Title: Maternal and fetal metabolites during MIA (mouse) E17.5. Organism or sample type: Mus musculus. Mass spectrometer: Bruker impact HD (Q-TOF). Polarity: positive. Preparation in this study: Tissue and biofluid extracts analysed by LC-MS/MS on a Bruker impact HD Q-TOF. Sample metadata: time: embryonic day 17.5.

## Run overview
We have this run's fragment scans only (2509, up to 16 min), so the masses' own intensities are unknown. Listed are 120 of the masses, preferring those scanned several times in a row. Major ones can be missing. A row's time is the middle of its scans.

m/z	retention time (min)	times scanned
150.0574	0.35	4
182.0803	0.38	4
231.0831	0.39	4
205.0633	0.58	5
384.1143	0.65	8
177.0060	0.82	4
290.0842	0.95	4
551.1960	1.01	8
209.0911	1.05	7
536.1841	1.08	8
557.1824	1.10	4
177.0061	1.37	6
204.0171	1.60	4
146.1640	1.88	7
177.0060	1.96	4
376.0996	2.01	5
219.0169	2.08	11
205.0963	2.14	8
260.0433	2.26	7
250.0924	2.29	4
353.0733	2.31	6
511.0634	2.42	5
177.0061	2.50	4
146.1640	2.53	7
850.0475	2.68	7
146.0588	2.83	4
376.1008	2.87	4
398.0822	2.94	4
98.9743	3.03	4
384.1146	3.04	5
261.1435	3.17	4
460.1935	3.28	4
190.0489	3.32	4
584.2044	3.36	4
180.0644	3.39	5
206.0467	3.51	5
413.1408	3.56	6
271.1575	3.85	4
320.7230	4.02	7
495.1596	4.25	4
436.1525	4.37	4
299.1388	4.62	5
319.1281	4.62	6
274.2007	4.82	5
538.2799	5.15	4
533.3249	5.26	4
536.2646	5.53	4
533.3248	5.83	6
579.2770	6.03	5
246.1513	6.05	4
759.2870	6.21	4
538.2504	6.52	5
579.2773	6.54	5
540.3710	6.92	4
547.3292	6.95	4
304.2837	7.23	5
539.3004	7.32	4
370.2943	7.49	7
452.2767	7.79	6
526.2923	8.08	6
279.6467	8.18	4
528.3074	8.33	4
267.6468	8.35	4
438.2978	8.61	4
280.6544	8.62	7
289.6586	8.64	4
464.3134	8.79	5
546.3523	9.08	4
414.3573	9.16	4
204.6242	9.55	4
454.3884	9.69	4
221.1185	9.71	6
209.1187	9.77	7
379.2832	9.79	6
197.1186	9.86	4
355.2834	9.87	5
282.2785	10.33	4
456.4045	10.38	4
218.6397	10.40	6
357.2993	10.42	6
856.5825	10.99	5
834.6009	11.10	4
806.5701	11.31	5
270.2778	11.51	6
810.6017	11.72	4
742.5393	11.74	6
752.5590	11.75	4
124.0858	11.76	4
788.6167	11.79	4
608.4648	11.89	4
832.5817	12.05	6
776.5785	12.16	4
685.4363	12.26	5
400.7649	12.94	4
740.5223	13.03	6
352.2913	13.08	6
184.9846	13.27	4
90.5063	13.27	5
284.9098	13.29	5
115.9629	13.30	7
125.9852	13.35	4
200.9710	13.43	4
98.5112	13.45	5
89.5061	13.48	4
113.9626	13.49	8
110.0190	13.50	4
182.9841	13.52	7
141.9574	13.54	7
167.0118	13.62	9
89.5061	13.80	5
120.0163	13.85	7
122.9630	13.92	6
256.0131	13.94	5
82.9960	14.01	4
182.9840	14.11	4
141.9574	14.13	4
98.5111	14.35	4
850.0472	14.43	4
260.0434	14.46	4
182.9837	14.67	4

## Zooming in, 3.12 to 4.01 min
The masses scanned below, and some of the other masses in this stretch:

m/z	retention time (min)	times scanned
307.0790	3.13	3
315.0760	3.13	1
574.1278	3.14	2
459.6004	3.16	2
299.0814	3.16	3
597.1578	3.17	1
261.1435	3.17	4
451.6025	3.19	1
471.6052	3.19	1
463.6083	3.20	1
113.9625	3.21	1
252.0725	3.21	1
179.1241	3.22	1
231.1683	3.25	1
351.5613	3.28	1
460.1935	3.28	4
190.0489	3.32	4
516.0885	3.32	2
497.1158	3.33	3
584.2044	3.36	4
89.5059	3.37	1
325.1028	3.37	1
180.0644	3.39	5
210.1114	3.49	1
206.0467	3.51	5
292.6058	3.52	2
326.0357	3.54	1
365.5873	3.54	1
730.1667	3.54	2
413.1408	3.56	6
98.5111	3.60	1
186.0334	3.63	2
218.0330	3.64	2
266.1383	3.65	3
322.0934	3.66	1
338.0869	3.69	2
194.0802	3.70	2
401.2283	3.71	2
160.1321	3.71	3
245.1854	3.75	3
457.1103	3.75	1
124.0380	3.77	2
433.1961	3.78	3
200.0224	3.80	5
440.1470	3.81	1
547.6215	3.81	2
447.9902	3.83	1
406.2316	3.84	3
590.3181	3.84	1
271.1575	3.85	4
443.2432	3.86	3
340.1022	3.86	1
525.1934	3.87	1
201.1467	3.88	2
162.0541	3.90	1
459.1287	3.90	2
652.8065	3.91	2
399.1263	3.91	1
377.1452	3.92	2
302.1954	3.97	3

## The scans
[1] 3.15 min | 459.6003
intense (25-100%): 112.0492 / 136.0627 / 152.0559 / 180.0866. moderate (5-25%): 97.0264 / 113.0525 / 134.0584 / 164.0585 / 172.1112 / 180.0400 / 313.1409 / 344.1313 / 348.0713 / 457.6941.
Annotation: Fragments with one fitting formula: 172.1112 C12H14N+, 112.0492 C4H6N3O+. No confident formula. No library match.

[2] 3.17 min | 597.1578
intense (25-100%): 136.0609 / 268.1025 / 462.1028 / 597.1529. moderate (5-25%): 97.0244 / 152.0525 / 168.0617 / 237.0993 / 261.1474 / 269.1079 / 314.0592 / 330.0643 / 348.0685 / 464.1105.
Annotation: Tentative composition C20H26N10O10P+. A better scan would help confirm this. Estimated probability 0.71.
Peak formulas, by exact mass:
m/z 136.0609 C5H6N5+
m/z 597.1529 precursor
Candidates for C20H25N10O10P [M+H]+, with the chance of each:
Nc1ncnc2c1ncn2C1OC(COP(=O)(O)OC2C(CO)OC(n3cnc4c(N)ncnc43)C2O)C(O)C1O (29%)
Nc1ncnc2c1ncn2C1OC(COP(=O)(O)OC2C(O)C(CO)OC2n2cnc3c(N)ncnc32)C(O)C1O (11%)
other (60%)

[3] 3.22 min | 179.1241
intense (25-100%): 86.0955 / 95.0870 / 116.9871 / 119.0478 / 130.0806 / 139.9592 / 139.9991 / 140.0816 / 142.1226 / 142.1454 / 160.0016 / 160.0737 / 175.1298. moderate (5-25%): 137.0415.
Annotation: Fragments with one fitting formula: 86.0955 C5H12N+. Possible markers: 86.0955 (leucine or isoleucine immonium). No confident formula. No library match.

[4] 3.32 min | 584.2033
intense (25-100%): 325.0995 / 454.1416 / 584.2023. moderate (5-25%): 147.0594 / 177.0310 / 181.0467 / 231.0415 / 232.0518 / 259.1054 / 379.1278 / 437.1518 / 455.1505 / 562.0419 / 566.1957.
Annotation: Ion C27H28F2N7O6+; neutral C27H27F2N7O6, RDBE 17; structure open.
Peak formulas, by exact mass:
m/z 147.0594 C10H8F+
m/z 232.0518 C8H8F2N3O3+
m/z 259.1054 C14H15N2O3+
m/z 566.1957 C27H26F2N7O5+ (H2O lost)
m/z 584.2023 precursor

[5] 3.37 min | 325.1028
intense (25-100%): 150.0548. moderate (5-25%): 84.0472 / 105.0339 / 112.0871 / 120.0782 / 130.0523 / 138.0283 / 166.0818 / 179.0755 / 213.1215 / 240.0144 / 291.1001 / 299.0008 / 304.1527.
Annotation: Fragments with one fitting formula: 138.0283 C5H4N3O2+. No confident formula. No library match.

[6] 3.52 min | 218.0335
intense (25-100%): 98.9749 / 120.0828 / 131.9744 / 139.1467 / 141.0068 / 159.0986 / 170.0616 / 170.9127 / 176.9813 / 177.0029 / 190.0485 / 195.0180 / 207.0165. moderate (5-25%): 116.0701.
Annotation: No confident formula. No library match.

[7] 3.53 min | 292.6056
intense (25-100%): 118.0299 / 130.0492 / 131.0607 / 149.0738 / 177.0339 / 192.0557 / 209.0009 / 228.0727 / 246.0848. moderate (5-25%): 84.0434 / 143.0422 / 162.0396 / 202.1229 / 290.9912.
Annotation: Fragments with one fitting formula: 84.0434 C4H6NO+. Possible markers: 84.0434 (glutamate or glutamine fragment). No confident formula. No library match.

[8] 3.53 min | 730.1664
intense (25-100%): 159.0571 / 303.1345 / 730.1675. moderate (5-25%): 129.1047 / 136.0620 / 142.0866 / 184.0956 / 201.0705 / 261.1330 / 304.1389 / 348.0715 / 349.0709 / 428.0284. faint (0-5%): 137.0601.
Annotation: [M+H]+ of C23H37N7O14P2S; best candidate, uncertain: 3'-dephospho-acetyl-coenzyme A, CC(=O)SCCNC(=O)CCNC(=O)C(O)C(C)(C)COP(=O)(O)OP(=O)(O)OCC1OC(n2cnc3c(N)ncnc32)C(O)C1O. Estimated probability 0.68. Class: Fatty Acyls.
Peak formulas, by exact mass:
m/z 159.0571 C6H11N2OS+
m/z 730.1675 precursor
Candidates for C23H37N7O14P2S [M+H]+, with the chance of each:
3'-dephospho-acetyl-coenzyme A, CC(=O)SCCNC(=O)CCNC(=O)C(O)C(C)(C)COP(=O)(O)OP(=O)(O)OCC1OC(n2cnc3c(N)ncnc32)C(O)C1O (68%)
other (32%)

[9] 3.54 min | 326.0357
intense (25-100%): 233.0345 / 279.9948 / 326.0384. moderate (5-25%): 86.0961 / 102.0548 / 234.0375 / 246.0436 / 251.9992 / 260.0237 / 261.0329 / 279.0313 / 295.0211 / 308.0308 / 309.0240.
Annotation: Fragments with one fitting formula: 102.0548 C4H8NO2+, 86.0961 C5H12N+. Possible markers: 86.0961 (leucine or isoleucine immonium). No confident formula. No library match.

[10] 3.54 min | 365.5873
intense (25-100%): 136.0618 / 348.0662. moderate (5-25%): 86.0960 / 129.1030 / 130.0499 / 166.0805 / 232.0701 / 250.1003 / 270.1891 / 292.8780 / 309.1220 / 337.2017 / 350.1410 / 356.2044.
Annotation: Fragments with one fitting formula: 130.0499 C5H8NO3+, 86.0960 C5H12N+. No confident formula. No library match.

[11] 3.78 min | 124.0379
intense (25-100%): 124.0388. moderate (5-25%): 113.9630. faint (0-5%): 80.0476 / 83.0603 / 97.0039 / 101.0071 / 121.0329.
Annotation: Losses from the precursor: CO2 to 80.0476. No confident formula. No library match.

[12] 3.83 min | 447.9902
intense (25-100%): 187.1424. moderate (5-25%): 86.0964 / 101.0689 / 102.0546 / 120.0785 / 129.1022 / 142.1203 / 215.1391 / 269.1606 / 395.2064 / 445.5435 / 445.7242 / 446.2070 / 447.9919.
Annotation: Fragments with one fitting formula: 129.1022 C6H13N2O+, 102.0546 C4H8NO2+, 86.0964 C5H12N+. Possible markers: 86.0964 (leucine or isoleucine immonium). No confident formula. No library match.

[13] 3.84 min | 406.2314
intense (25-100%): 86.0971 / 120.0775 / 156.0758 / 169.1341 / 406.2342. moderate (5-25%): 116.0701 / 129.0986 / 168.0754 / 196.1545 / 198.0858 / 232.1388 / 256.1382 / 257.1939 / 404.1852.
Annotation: Fragments with one fitting formula: 168.0754 C7H10N3O2+, 156.0758 C6H10N3O2+, 116.0701 C5H10NO2+. No confident formula. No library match.

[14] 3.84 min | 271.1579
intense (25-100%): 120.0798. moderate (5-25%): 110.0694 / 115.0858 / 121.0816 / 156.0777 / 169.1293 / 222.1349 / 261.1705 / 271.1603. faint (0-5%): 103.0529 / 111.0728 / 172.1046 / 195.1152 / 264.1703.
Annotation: Fragments with one fitting formula: 120.0798 C8H10N+, 115.0858 C5H11N2O+. Possible markers: 120.0798 (phenylalanine immonium). No confident formula. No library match.

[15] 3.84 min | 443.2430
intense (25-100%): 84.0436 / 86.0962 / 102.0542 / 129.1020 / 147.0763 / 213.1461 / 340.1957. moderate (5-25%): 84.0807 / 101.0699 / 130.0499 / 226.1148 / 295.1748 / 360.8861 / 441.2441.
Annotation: Fragments with one fitting formula: 130.0499 C5H8NO3+, 129.1020 C6H13N2O+, 102.0542 C4H8NO2+, 101.0699 C4H9N2O+, 86.0962 C5H12N+, 84.0807 C5H10N+, 84.0436 C4H6NO+. Possible markers: 86.0962 (leucine or isoleucine immonium), 84.0807 (lysine or pipecolate immonium), 84.0436 (glutamate or glutamine fragment). No confident formula. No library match.

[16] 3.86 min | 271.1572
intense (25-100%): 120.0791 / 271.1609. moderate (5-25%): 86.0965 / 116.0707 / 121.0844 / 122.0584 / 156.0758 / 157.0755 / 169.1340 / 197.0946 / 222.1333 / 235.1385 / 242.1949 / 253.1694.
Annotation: Fragments with one fitting formula: 86.0965 C5H12N+. Possible markers: 86.0965 (leucine or isoleucine immonium). No confident formula. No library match.

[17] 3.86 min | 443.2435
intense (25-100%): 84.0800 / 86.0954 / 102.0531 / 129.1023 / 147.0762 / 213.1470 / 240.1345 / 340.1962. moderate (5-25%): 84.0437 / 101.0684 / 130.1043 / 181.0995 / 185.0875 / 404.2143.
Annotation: Fragments with one fitting formula: 129.1023 C6H13N2O+, 86.0954 C5H12N+, 84.0800 C5H10N+, 84.0437 C4H6NO+. Possible markers: 86.0954 (leucine or isoleucine immonium), 84.0800 (lysine or pipecolate immonium), 84.0437 (glutamate or glutamine fragment). No confident formula. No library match.

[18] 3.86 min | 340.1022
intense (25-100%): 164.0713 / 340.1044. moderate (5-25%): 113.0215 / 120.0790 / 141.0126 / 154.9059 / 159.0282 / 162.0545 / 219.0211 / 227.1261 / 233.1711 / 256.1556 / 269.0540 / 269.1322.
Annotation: No confident formula. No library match.

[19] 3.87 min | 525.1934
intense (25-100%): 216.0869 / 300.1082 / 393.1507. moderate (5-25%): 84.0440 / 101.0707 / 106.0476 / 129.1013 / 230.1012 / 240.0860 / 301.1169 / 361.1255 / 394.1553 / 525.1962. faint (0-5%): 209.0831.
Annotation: [M+H]+ of C21H28N6O10, probably COC(=O)NC(C(=O)OC)C(O)Cc1c(C)nc2n(C)c3c(ncn3C3OC(CO)C(O)C3O)c(=O)n12. Estimated probability 0.70.
Peak formulas, by exact mass:
m/z 84.0440 C4H6NO+
m/z 101.0707 C4H9N2O+
m/z 129.1013 C6H13N2O+
m/z 216.0869 C10H10N5O+
m/z 230.1012 C10H16NO5+
m/z 300.1082 C14H14N5O3+
m/z 301.1169 C16H17N2O4+
m/z 393.1507 C16H21N6O6+
m/z 525.1962 precursor
Candidates for C21H28N6O10 [M+H]+, with the chance of each:
COC(=O)NC(C(=O)OC)C(O)Cc1c(C)nc2n(C)c3c(ncn3C3OC(CO)C(O)C3O)c(=O)n12 (70%)
other (30%)

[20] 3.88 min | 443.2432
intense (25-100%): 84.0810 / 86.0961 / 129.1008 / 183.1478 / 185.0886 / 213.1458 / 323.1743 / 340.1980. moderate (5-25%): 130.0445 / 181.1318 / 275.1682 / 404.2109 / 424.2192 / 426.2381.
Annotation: Fragments with one fitting formula: 86.0961 C5H12N+, 84.0810 C5H10N+. Possible markers: 86.0961 (leucine or isoleucine immonium), 84.0810 (lysine or pipecolate immonium). No confident formula. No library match.

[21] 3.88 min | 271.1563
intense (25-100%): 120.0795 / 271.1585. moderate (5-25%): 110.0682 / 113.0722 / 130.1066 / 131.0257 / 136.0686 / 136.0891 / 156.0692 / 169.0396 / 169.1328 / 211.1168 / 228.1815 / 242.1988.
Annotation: Fragments with one fitting formula: 169.1328 C9H17N2O+, 120.0795 C8H10N+. Possible markers: 120.0795 (phenylalanine immonium). No confident formula. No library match.

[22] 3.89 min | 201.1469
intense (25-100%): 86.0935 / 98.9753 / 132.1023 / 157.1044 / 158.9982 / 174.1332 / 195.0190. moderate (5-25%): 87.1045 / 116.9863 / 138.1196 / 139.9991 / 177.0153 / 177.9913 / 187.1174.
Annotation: No confident formula. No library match.

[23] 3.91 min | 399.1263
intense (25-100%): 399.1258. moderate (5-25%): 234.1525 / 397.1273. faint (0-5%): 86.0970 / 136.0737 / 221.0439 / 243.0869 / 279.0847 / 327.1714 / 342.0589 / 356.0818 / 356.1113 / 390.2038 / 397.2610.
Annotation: Tentative composition C17H20N4NaO6+. This ion alone may not settle the call.

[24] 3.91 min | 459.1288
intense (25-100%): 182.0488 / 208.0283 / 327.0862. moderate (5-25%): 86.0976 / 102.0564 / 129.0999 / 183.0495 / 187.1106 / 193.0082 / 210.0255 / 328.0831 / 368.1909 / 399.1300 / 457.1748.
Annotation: [M+H]+ of C16H22N6O8S, probably CSc1nc(NC(=O)NC(C(=O)O)C(C)O)c2ncn(C3OC(CO)C(O)C3O)c2n1. Estimated probability 0.70.
Peak formulas, by exact mass:
m/z 182.0488 C6H8N5S+
m/z 193.0082 C4H5N2O7+
m/z 208.0283 C7H6N5OS+
m/z 210.0255 C6H4N5O4+
m/z 327.0862 C11H15N6O4S+
Candidates for C16H22N6O8S [M+H]+, with the chance of each:
CSc1nc(NC(=O)NC(C(=O)O)C(C)O)c2ncn(C3OC(CO)C(O)C3O)c2n1 (70%)
other (30%)

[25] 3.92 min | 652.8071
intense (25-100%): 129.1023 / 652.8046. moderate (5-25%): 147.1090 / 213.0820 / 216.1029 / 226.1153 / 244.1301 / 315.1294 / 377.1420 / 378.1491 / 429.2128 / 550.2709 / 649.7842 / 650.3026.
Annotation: Fragments with one fitting formula: 129.1023 C6H13N2O+. No confident formula. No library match.

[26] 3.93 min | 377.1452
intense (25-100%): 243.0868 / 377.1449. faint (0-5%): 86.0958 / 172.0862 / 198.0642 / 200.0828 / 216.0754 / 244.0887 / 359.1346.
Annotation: [M+H]+, C17H20N4O6, Cc1cc2nc3c(=O)[nH]c(=O)nc-3n(CC(O)C(O)C(O)CO)c2cc1C, Riboflavin [level 2].
Peak formulas, by exact mass:
m/z 172.0862 C10H10N3+
m/z 198.0642 C11H8N3O+
m/z 243.0868 C12H11N4O2+
m/z 359.1346 C17H19N4O5+ (H2O lost)

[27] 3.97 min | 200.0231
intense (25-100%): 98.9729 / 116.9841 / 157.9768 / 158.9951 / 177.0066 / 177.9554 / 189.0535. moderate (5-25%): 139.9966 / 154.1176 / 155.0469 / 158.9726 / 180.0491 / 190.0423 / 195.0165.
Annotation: Probably not a sample metabolite as such: calcium adduct ion, CaC6H10NO4+. A better scan would help confirm this. Estimated probability 0.95.

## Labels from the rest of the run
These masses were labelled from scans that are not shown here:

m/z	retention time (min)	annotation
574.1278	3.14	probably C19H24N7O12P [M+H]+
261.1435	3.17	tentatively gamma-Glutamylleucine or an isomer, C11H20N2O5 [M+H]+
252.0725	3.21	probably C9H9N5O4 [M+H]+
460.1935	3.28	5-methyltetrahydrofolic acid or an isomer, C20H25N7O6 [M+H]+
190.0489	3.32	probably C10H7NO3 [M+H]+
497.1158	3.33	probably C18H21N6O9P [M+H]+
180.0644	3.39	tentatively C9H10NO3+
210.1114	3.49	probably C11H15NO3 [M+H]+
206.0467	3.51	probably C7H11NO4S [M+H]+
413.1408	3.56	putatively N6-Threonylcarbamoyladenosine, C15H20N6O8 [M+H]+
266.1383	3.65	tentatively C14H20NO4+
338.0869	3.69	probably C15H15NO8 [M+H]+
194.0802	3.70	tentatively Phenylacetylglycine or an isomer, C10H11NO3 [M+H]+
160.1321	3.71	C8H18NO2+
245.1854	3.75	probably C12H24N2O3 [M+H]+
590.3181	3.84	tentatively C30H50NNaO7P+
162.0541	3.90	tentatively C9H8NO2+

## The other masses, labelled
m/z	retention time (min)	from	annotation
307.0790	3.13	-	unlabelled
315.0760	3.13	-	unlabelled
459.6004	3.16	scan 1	unlabelled
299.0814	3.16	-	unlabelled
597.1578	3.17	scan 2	tentatively C20H26N10O10P+
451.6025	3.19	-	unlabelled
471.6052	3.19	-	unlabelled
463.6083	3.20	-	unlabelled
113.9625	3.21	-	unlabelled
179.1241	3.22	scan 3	unlabelled
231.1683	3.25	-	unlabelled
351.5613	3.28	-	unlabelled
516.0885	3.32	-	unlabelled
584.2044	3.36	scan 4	C27H28F2N7O6+
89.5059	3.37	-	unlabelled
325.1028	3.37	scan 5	unlabelled
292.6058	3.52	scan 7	unlabelled
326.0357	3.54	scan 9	unlabelled
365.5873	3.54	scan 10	unlabelled
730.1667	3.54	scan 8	tentatively 3'-dephospho-acetyl-coenzyme A, C23H37N7O14P2S [M+H]+
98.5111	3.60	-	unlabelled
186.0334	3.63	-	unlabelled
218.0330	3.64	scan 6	unlabelled
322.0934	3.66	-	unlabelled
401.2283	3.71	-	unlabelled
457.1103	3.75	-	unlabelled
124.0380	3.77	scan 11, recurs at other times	unlabelled (perhaps background, or a peak's tail)
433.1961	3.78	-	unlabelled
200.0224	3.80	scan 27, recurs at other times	probably a calcium adduct ion (perhaps background, or a peak's tail)
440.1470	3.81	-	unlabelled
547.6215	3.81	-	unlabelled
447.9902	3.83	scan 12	unlabelled
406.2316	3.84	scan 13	unlabelled
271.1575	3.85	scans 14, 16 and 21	unlabelled
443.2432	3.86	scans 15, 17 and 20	unlabelled
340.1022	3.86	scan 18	unlabelled
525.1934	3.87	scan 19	likely COC(=O)NC(C(=O)OC)C(O)Cc1c(C)nc2n(C)c3c(ncn3C3OC(CO)C(O)C3O)c(=O)n12, C21H28N6O10 [M+H]+
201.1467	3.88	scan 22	unlabelled
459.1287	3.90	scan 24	likely CSc1nc(NC(=O)NC(C(=O)O)C(C)O)c2ncn(C3OC(CO)C(O)C3O)c2n1, C16H22N6O8S [M+H]+
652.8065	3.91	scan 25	unlabelled
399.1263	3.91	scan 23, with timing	probably [M+Na]+ of the molecule that gives 377.1452 (putatively Riboflavin)
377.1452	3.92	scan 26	putatively Riboflavin, C17H20N4O6 [M+H]+
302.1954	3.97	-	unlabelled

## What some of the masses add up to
- At 3.92 min, 2 masses probably come from one molecule, putatively Riboflavin (C17H20N4O6): 377.1452 [M+H]+ and 399.1263 [M+Na]+.